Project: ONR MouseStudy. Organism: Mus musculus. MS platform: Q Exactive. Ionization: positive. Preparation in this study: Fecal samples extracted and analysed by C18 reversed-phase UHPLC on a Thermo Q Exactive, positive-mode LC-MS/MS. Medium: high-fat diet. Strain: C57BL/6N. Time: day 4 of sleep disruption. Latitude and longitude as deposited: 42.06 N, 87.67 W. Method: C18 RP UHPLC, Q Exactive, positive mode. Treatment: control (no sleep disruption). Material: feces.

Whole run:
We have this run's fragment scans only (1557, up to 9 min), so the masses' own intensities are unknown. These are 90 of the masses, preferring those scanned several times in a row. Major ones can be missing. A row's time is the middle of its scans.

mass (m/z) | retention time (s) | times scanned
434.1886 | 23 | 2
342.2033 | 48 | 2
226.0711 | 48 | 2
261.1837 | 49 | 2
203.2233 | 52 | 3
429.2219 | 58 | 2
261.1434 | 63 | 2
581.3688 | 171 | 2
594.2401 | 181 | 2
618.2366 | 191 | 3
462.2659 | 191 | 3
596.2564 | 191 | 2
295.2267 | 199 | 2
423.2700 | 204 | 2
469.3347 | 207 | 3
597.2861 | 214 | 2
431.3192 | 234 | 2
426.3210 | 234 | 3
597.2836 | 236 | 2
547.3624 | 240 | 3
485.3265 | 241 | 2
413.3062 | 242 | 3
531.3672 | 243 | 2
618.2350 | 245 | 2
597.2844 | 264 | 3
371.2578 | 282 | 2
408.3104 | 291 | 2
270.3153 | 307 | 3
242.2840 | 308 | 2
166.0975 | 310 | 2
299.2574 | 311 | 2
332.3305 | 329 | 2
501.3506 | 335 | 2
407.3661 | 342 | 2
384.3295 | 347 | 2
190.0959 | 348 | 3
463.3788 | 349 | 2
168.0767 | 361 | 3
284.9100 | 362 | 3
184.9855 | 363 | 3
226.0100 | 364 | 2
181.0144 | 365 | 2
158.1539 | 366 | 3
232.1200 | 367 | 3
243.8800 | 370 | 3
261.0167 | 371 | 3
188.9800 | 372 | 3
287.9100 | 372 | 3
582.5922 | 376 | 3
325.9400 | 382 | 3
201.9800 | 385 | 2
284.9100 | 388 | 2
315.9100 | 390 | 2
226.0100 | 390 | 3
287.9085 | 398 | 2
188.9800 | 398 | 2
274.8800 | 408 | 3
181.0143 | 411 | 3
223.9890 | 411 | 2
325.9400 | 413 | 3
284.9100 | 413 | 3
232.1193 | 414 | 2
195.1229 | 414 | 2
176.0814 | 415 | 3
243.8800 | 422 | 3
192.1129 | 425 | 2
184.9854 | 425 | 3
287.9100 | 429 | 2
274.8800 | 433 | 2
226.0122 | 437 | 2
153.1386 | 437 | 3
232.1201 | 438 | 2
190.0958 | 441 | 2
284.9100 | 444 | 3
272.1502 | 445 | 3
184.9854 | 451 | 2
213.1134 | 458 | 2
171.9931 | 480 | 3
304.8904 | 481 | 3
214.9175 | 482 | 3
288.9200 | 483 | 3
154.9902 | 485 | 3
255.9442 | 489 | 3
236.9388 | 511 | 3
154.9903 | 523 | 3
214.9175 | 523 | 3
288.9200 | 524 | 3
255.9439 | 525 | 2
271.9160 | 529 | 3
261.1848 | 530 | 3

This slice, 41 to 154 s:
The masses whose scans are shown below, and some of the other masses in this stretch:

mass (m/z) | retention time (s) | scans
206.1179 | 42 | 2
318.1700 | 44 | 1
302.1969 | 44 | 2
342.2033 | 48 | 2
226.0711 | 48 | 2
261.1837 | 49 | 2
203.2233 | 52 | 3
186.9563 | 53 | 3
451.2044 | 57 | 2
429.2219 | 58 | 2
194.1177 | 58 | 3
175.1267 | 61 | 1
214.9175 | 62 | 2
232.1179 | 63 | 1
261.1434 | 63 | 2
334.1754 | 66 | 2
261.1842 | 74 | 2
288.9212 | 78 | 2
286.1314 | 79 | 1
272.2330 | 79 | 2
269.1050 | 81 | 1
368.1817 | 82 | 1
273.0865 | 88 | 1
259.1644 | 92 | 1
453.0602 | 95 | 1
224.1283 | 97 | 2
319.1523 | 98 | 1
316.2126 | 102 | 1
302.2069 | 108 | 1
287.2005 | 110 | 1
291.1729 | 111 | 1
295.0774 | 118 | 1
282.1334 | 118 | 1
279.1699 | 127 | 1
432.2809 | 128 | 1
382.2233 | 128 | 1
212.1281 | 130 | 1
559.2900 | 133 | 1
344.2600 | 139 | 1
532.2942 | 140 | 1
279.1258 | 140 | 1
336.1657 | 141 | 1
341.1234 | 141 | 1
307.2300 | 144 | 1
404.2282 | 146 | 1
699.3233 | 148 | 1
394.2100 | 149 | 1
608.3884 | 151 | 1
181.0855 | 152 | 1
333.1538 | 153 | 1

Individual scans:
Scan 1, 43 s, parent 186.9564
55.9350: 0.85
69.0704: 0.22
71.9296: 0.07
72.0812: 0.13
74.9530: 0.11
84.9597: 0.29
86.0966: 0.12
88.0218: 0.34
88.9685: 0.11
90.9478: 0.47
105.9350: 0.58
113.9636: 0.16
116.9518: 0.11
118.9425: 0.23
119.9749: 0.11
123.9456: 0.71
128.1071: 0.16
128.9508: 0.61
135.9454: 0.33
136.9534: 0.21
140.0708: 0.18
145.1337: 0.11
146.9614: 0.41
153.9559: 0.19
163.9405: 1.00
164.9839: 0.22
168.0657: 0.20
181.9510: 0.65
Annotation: Reads as inorganic or metal-containing ion.

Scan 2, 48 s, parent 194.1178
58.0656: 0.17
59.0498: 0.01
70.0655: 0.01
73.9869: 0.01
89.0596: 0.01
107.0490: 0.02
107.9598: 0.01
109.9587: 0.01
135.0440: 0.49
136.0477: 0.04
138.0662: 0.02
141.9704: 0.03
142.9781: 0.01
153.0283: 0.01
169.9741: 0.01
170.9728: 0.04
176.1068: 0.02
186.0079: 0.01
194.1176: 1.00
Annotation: Likely formula C11H16NO2 ([M]+, ion C11H16NO2+).
Annotated peaks: 58.0656 = C3H8N+ (C8H8O2 lost) | 107.0490 = C7H7O+ (C4H9NO lost) | 135.0440 = C8H7O2+ (C3H9N lost) | 176.1068 = C11H14NO+ (H2O lost) | 194.1176 = C11H16NO2+ (precursor)
Possible structures for C11H16NO2 [M]+ (probability): 0.56 (4-carboxyphenyl)methyl-trimethylazanium, C[N+](C)(C)Cc1ccc(C(=O)O)cc1 | 0.06 (3-carboxyphenyl)methyl-trimethylazanium, C[N+](C)(C)Cc1cccc(C(=O)O)c1 | 0.38 not listed

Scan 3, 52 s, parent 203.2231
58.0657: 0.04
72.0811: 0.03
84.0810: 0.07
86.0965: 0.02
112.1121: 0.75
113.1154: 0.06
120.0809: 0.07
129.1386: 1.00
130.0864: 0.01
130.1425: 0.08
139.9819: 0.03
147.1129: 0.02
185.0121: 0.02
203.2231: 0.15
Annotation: Likely formula C10H26N4 ([M+H]+, ion C10H27N4+). Likely class: Organonitrogen compounds. This scan alone may not settle the call.
Annotated peaks: 84.0810 = C5H10N+ | 129.1386 = C7H17N2+ (C3H10N2 lost) | 203.2231 = C10H27N4+ (precursor)

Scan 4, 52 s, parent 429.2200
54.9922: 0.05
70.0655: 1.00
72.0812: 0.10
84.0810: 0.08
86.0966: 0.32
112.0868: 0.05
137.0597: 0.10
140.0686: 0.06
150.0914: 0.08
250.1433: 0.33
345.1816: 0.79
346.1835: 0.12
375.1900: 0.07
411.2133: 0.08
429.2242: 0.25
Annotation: Tentative formulas, best first: C20H33N2O8+, score 0.17. Low-mass fragments fit 86.0966 C5H12N+, 84.0810 C5H10N+, 72.0812 C4H10N+, 70.0655 C4H8N+.

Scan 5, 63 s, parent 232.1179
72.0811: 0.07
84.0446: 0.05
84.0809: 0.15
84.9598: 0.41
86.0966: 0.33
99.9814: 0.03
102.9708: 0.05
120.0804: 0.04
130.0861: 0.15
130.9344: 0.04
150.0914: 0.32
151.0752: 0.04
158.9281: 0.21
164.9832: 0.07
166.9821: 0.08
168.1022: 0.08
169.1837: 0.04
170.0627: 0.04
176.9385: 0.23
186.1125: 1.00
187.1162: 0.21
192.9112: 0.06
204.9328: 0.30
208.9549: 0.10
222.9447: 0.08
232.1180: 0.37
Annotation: Ion formula probably C10H18NO5+. Another ion of the same compound would help confirm this.
Annotated peaks: 72.0811 = C4H10N+ (C6H8O5 lost) | 84.0446 = C4H6NO+ (C6H12O4 lost) | 84.0809 = C5H10N+ (C5H8O5 lost) | 86.0966 = C5H12N+ (C5H6O5 lost) | 130.0861 = C6H12NO2+ (C4H6O3 lost) | 150.0914 = C9H12NO+ | 168.1022 = C9H14NO2+ (CH2O2 + H2O lost) | 186.1125 = C9H16NO3+ (CH2O2 lost) | 232.1180 = C10H18NO5+ (precursor)

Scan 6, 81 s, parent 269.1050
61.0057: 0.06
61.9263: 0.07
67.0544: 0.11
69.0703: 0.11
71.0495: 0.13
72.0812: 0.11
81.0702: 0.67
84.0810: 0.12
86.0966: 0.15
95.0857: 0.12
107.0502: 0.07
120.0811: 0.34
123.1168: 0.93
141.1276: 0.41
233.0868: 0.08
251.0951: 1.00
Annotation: Tentative formulas, best first: C13H18ClN2O2+, score 0.81; C12H18N2O3P+, score 0.09. Top candidate: [M+H]+ of C13H17ClN2O2. Under C13H18ClN2O2+: fragment formulas: 251.0951 C13H16ClN2O+, 141.1276 C9H17O+, 123.1168 C9H15+, 120.0811 C8H10N+, 107.0502 C7H7O+, 95.0857 C7H11+, 86.0966 C5H12N+, 84.0810 C5H10N+, 81.0702 C6H9+, 72.0812 C4H10N+, 71.0495 C4H7O+, 69.0703 C5H9+, 67.0544 C5H7+. Losses from the precursor: H2O to 251.0951.

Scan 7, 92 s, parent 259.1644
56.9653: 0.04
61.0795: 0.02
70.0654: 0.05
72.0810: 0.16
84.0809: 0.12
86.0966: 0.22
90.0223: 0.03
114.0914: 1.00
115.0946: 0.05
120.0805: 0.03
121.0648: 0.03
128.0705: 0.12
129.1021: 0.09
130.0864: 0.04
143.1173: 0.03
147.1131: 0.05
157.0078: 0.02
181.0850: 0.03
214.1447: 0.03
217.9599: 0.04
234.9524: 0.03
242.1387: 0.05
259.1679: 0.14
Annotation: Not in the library, but it fragments like H-Pro-Val-OH (CC(C)C(NC(=O)C1CCCN1)C(=O)O) offset by +44.0262 = +C2H4O. (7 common, 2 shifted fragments) Ion C12H23N2O4+, neutral C12H22N2O4. The scaffold is a hypothesis.
Annotated peaks: 70.0654 = C4H8N+ (C8H15NO4 lost) | 72.0810 = C4H10N+ (C8H13NO4 lost) | 84.0809 = C5H10N+ (C7H13NO4 lost) | 86.0966 = C5H12N+ (C7H11NO4 lost) | 114.0914 = C6H12NO+ (C6H11NO3 lost) | 128.0705 = C6H10NO2+ (C6H13NO2 lost) | 129.1021 = C6H13N2O+ (C6H10O3 lost) | 130.0864 = C6H12NO2+ (C6H11NO2 lost) | 143.1173 = C7H15N2O+ (C5H8O3 lost) | 147.1131 = C6H15N2O2+ (C6H8O2 lost) | 181.0850 = C10H13O3+ | 259.1679 = C12H23N2O4+ (precursor)

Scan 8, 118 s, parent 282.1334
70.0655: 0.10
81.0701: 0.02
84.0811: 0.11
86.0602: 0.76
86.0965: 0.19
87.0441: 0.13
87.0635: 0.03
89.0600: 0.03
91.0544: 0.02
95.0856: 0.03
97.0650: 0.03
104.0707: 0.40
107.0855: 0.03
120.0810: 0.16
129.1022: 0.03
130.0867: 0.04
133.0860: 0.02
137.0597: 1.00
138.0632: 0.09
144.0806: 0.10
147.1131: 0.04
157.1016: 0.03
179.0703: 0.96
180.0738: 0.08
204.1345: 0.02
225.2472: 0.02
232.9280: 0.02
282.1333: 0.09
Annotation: Likely formula C14H19NO5 ([M+H]+, ion C14H20NO5+).
Annotated peaks: 70.0655 = C4H8N+ | 84.0811 = C5H10N+ (C9H10O5 lost) | 86.0602 = C4H8NO+ (C10H12O4 lost) | 86.0965 = C5H12N+ (C9H8O5 lost) | 87.0441 = C4H7O2+ (C10H13NO3 lost) | 104.0707 = C4H10NO2+ (C10H10O3 lost) | 120.0810 = C8H10N+ (C6H10O5 lost) | 130.0867 = C6H12NO2+ (C8H8O3 lost) | 137.0597 = C8H9O2+ (C6H11NO3 lost) | 144.0806 = C10H10N+ (C4H10O5 lost) | 179.0703 = C10H11O3+ (C4H9NO2 lost) | 282.1333 = C14H20NO5+ (precursor)
Possible structures for C14H19NO5 [M+H]+ (probability): 0.48 COc1cc(CCC(=O)NCCCC(=O)O)ccc1O | 0.52 not listed

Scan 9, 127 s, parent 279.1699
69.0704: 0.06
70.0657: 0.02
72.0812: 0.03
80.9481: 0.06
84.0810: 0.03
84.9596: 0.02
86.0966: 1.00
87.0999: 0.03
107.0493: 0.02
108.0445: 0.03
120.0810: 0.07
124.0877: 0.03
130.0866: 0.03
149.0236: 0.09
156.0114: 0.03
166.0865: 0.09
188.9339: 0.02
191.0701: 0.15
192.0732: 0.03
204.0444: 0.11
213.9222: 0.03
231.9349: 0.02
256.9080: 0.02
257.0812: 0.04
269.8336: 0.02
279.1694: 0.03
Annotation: Likely formula C15H22N2O3 ([M+H]+, ion C15H23N2O3+).
Annotated peaks: 69.0704 = C5H9+ | 86.0966 = C5H12N+ (C10H11NO3 lost) | 120.0810 = C8H10N+ (C7H13NO3 lost) | 149.0236 = C8H5O3+ (C7H18N2 lost) | 166.0865 = C9H12NO2+ (C6H11NO lost) | 191.0701 = C11H11O3+ (C4H12N2 lost) | 279.1694 = C15H23N2O3+ (precursor)
Possible structures for C15H22N2O3 [M+H]+ (probability): 0.16 H-Ile-Phe, CCC(C)C(N)C(=O)NC(Cc1ccccc1)C(=O)O | 0.12 H-Leu-Phe-OH, CC(C)CC(N)C(=O)NC(Cc1ccccc1)C(=O)O | 0.72 not listed

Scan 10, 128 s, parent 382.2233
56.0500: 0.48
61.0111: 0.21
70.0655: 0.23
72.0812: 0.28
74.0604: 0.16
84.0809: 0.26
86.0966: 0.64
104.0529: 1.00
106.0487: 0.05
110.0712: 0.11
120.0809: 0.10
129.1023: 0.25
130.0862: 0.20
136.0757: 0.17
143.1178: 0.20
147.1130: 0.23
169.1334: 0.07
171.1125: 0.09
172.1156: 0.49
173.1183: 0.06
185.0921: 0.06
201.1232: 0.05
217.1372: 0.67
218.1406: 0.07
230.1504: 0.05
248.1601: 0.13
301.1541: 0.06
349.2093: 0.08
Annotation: Low-mass fragments fit 120.0809 C8H10N+, 86.0966 C5H12N+, 84.0809 C5H10N+, 74.0604 C3H8NO+, 72.0812 C4H10N+, 70.0655 C4H8N+, 56.0500 C3H6N+.

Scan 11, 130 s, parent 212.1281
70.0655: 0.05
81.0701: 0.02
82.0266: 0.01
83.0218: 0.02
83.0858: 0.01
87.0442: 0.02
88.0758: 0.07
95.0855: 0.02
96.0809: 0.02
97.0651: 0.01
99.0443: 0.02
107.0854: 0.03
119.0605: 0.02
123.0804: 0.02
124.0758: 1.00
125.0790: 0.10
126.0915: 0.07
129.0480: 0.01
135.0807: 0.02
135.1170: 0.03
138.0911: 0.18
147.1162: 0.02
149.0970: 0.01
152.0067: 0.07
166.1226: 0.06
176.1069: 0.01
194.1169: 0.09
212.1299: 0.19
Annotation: Ion formula C11H18NO3+; adduct and structure open.
Annotated peaks: 70.0655 = C4H8N+ (C7H10O3 lost) | 88.0758 = C4H10NO+ (C7H8O2 lost) | 124.0758 = C7H10NO+ (C4H8O2 lost) | 126.0915 = C7H12NO+ (C4H6O2 lost) | 138.0911 = C8H12NO+ (C3H6O2 lost) | 166.1226 = C10H16NO+ (CH2O2 lost) | 194.1169 = C11H16NO2+ (H2O lost) | 212.1299 = C11H18NO3+ (precursor)

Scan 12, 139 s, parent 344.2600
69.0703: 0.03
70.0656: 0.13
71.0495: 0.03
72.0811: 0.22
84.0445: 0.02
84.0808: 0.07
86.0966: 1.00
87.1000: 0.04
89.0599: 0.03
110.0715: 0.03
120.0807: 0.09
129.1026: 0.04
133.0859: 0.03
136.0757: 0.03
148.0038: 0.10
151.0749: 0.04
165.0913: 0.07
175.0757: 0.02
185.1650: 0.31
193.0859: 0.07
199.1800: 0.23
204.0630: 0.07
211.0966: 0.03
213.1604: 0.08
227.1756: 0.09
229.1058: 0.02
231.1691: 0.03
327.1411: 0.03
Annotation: Low-mass fragments fit 120.0807 C8H10N+, 86.0966 C5H12N+, 84.0808 C5H10N+, 72.0811 C4H10N+, 70.0656 C4H8N+.

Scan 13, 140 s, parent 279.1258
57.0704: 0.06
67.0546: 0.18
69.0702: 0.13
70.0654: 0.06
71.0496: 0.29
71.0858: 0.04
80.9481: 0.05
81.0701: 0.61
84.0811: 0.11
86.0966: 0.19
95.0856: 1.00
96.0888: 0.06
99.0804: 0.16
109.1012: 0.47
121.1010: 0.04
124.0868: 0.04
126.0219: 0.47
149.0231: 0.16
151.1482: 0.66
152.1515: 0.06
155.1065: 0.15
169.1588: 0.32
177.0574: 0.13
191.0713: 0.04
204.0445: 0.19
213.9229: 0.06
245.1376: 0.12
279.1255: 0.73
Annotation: Tentative formulas, best first: C15H20ClN2O+, score 0.66; C14H20N2O2P+, score 0.09. Top candidate: [M+H]+ of C15H19ClN2O. Under C15H20ClN2O+: assigned ions: 151.1482 C11H19+, 121.1010 C9H13+, 109.1012 C8H13+, 99.0804 C6H11O+, 95.0856 C7H11+, 86.0966 C5H12N+, 84.0811 C5H10N+, 81.0701 C6H9+, 71.0858 C5H11+, 71.0496 C4H7O+, 70.0654 C4H8N+, 69.0702 C5H9+, 67.0546 C5H7+, 57.0704 C4H9+.

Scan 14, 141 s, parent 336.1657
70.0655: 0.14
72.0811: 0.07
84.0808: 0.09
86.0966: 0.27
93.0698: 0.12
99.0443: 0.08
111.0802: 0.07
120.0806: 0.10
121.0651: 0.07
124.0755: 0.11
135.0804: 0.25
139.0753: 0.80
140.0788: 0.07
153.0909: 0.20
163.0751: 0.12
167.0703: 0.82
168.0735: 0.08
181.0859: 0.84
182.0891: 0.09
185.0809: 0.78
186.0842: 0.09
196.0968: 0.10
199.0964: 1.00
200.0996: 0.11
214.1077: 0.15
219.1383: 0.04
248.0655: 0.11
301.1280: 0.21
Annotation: Ion formula C14H26NO8+; adduct and structure open.
Annotated peaks: 93.0698 = C7H9+ | 99.0443 = C5H7O2+ | 111.0802 = C7H11O+ | 121.0651 = C8H9O+ | 135.0804 = C9H11O+ | 139.0753 = C8H11O2+ (C6H15NO6 lost) | 153.0909 = C9H13O2+ (C5H13NO6 lost) | 163.0751 = C10H11O2+ | 167.0703 = C9H11O3+ | 181.0859 = C10H13O3+ | 185.0809 = C9H13O4+ (C5H13NO4 lost) | 199.0964 = C10H15O4+ (C4H11NO4 lost) | 214.1077 = C10H16NO4+ (C4H10O4 lost) | 301.1280 = C14H21O7+ (H2O + NH3 lost)

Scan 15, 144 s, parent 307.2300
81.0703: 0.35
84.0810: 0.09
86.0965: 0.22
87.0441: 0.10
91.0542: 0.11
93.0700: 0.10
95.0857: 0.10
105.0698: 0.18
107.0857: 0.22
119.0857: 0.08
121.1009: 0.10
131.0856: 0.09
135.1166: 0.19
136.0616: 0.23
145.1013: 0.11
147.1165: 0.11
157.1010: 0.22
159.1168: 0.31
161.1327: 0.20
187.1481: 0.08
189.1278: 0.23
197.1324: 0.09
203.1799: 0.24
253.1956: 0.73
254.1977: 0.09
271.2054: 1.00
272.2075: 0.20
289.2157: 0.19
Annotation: Low-mass fragments fit 107.0857 C8H11+, 105.0698 C8H9+, 95.0857 C7H11+, 93.0700 C7H9+, 91.0542 C7H7+, 87.0441 C4H7O2+, 86.0965 C5H12N+, 84.0810 C5H10N+, 81.0703 C6H9+.

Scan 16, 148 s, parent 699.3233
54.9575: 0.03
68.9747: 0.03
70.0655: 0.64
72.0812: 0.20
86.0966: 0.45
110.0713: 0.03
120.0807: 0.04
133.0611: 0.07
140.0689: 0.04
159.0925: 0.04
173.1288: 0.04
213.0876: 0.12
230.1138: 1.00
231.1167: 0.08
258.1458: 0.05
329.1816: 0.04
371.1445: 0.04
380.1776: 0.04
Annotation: Low-mass fragments fit 86.0966 C5H12N+, 72.0812 C4H10N+, 70.0655 C4H8N+.

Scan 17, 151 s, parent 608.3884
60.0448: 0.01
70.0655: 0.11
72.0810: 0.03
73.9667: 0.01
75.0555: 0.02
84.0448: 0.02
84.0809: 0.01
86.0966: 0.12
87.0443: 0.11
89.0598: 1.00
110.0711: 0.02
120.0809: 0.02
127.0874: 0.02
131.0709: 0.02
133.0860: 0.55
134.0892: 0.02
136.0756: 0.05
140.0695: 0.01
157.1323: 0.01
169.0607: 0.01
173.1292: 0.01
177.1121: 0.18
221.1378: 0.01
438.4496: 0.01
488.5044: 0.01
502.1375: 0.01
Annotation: Ion formula C26H58NO14+; adduct and structure open. Likely class: Organooxygen compounds.
Annotated peaks: 87.0443 = C4H7O2+ | 89.0598 = C4H9O2+ | 133.0860 = C6H13O3+ | 177.1121 = C8H17O4+

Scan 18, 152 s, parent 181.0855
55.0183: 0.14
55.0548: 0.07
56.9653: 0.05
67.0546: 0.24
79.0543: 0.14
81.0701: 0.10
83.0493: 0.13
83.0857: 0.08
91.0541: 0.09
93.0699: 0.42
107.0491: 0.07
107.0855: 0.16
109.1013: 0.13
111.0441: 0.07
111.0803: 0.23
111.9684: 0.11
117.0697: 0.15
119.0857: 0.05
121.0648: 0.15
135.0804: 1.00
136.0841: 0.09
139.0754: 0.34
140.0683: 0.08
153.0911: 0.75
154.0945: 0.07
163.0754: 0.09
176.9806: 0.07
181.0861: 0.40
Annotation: Ion formula C10H13O3+; adduct and structure open.
Annotated peaks: 55.0183 = C3H3O+ (C7H10O2 lost) | 55.0548 = C4H7+ (C6H6O3 lost) | 67.0546 = C5H7+ (C5H6O3 lost) | 79.0543 = C6H7+ (C4H6O3 lost) | 81.0701 = C6H9+ (C4H4O3 lost) | 83.0493 = C5H7O+ (C5H6O2 lost) | 83.0857 = C6H11+ (C4H2O3 lost) | 91.0541 = C7H7+ (C3H6O3 lost) | 93.0699 = C7H9+ (C3H4O3 lost) | 107.0491 = C7H7O+ (C3H6O2 lost) | 107.0855 = C8H11+ (C2H2O3 lost) | 109.1013 = C8H13+ (C2O3 lost) | 111.0441 = C6H7O2+ (C4H6O lost) | 111.0803 = C7H11O+ (C3H2O2 lost) | 117.0697 = C9H9+ (CH2O2 + H2O lost) | 119.0857 = C9H11+ (CH2O3 lost) | 121.0648 = C8H9O+ (C2H4O2 lost) | 135.0804 = C9H11O+ (CH2O2 lost) | 139.0754 = C8H11O2+ (C2H2O lost) | 153.0911 = C9H13O2+ (CO lost) | 163.0754 = C10H11O2+ (H2O lost) | 181.0861 = C10H13O3+ (precursor)

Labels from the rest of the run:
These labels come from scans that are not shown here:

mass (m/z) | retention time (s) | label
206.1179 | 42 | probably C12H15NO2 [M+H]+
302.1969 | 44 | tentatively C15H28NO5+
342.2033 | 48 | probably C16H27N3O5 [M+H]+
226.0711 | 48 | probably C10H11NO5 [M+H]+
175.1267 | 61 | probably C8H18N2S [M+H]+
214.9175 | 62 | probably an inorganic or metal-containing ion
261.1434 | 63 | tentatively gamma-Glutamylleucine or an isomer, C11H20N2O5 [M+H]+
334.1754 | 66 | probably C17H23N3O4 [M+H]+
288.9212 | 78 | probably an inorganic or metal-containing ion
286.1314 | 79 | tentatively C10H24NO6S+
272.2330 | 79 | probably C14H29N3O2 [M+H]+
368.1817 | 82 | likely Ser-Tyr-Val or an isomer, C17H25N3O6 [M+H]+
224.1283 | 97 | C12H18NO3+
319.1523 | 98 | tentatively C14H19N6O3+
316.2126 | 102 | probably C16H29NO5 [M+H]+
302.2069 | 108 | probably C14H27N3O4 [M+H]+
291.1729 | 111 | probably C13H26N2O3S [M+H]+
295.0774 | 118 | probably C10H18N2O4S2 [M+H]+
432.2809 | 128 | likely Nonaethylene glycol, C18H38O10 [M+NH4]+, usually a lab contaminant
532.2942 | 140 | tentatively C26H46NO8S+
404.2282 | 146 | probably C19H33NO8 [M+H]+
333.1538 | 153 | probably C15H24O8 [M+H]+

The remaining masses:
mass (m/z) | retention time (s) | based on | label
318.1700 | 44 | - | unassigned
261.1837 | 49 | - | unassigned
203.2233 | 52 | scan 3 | probably C10H26N4 [M+H]+
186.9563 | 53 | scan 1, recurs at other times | probably an inorganic or metal-containing ion (perhaps background, or a peak's tail)
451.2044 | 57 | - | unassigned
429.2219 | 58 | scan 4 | unassigned
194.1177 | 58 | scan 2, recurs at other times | probably C11H16NO2 [M]+ (perhaps background, or a peak's tail)
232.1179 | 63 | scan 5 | tentatively C10H18NO5+
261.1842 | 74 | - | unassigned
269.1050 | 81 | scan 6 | unassigned
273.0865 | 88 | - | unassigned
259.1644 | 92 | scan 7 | C12H23N2O4+
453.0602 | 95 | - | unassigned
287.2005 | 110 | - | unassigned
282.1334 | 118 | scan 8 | probably C14H19NO5 [M+H]+
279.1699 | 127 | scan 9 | probably C15H22N2O3 [M+H]+
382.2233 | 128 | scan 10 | unassigned
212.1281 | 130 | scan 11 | C11H18NO3+
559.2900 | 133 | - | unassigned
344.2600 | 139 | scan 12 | unassigned
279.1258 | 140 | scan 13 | unassigned
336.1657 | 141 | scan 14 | C14H26NO8+
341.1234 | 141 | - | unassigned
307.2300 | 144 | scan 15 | unassigned
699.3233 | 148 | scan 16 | unassigned
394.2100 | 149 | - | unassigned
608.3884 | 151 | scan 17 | C26H58NO14+
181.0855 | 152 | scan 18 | C10H13O3+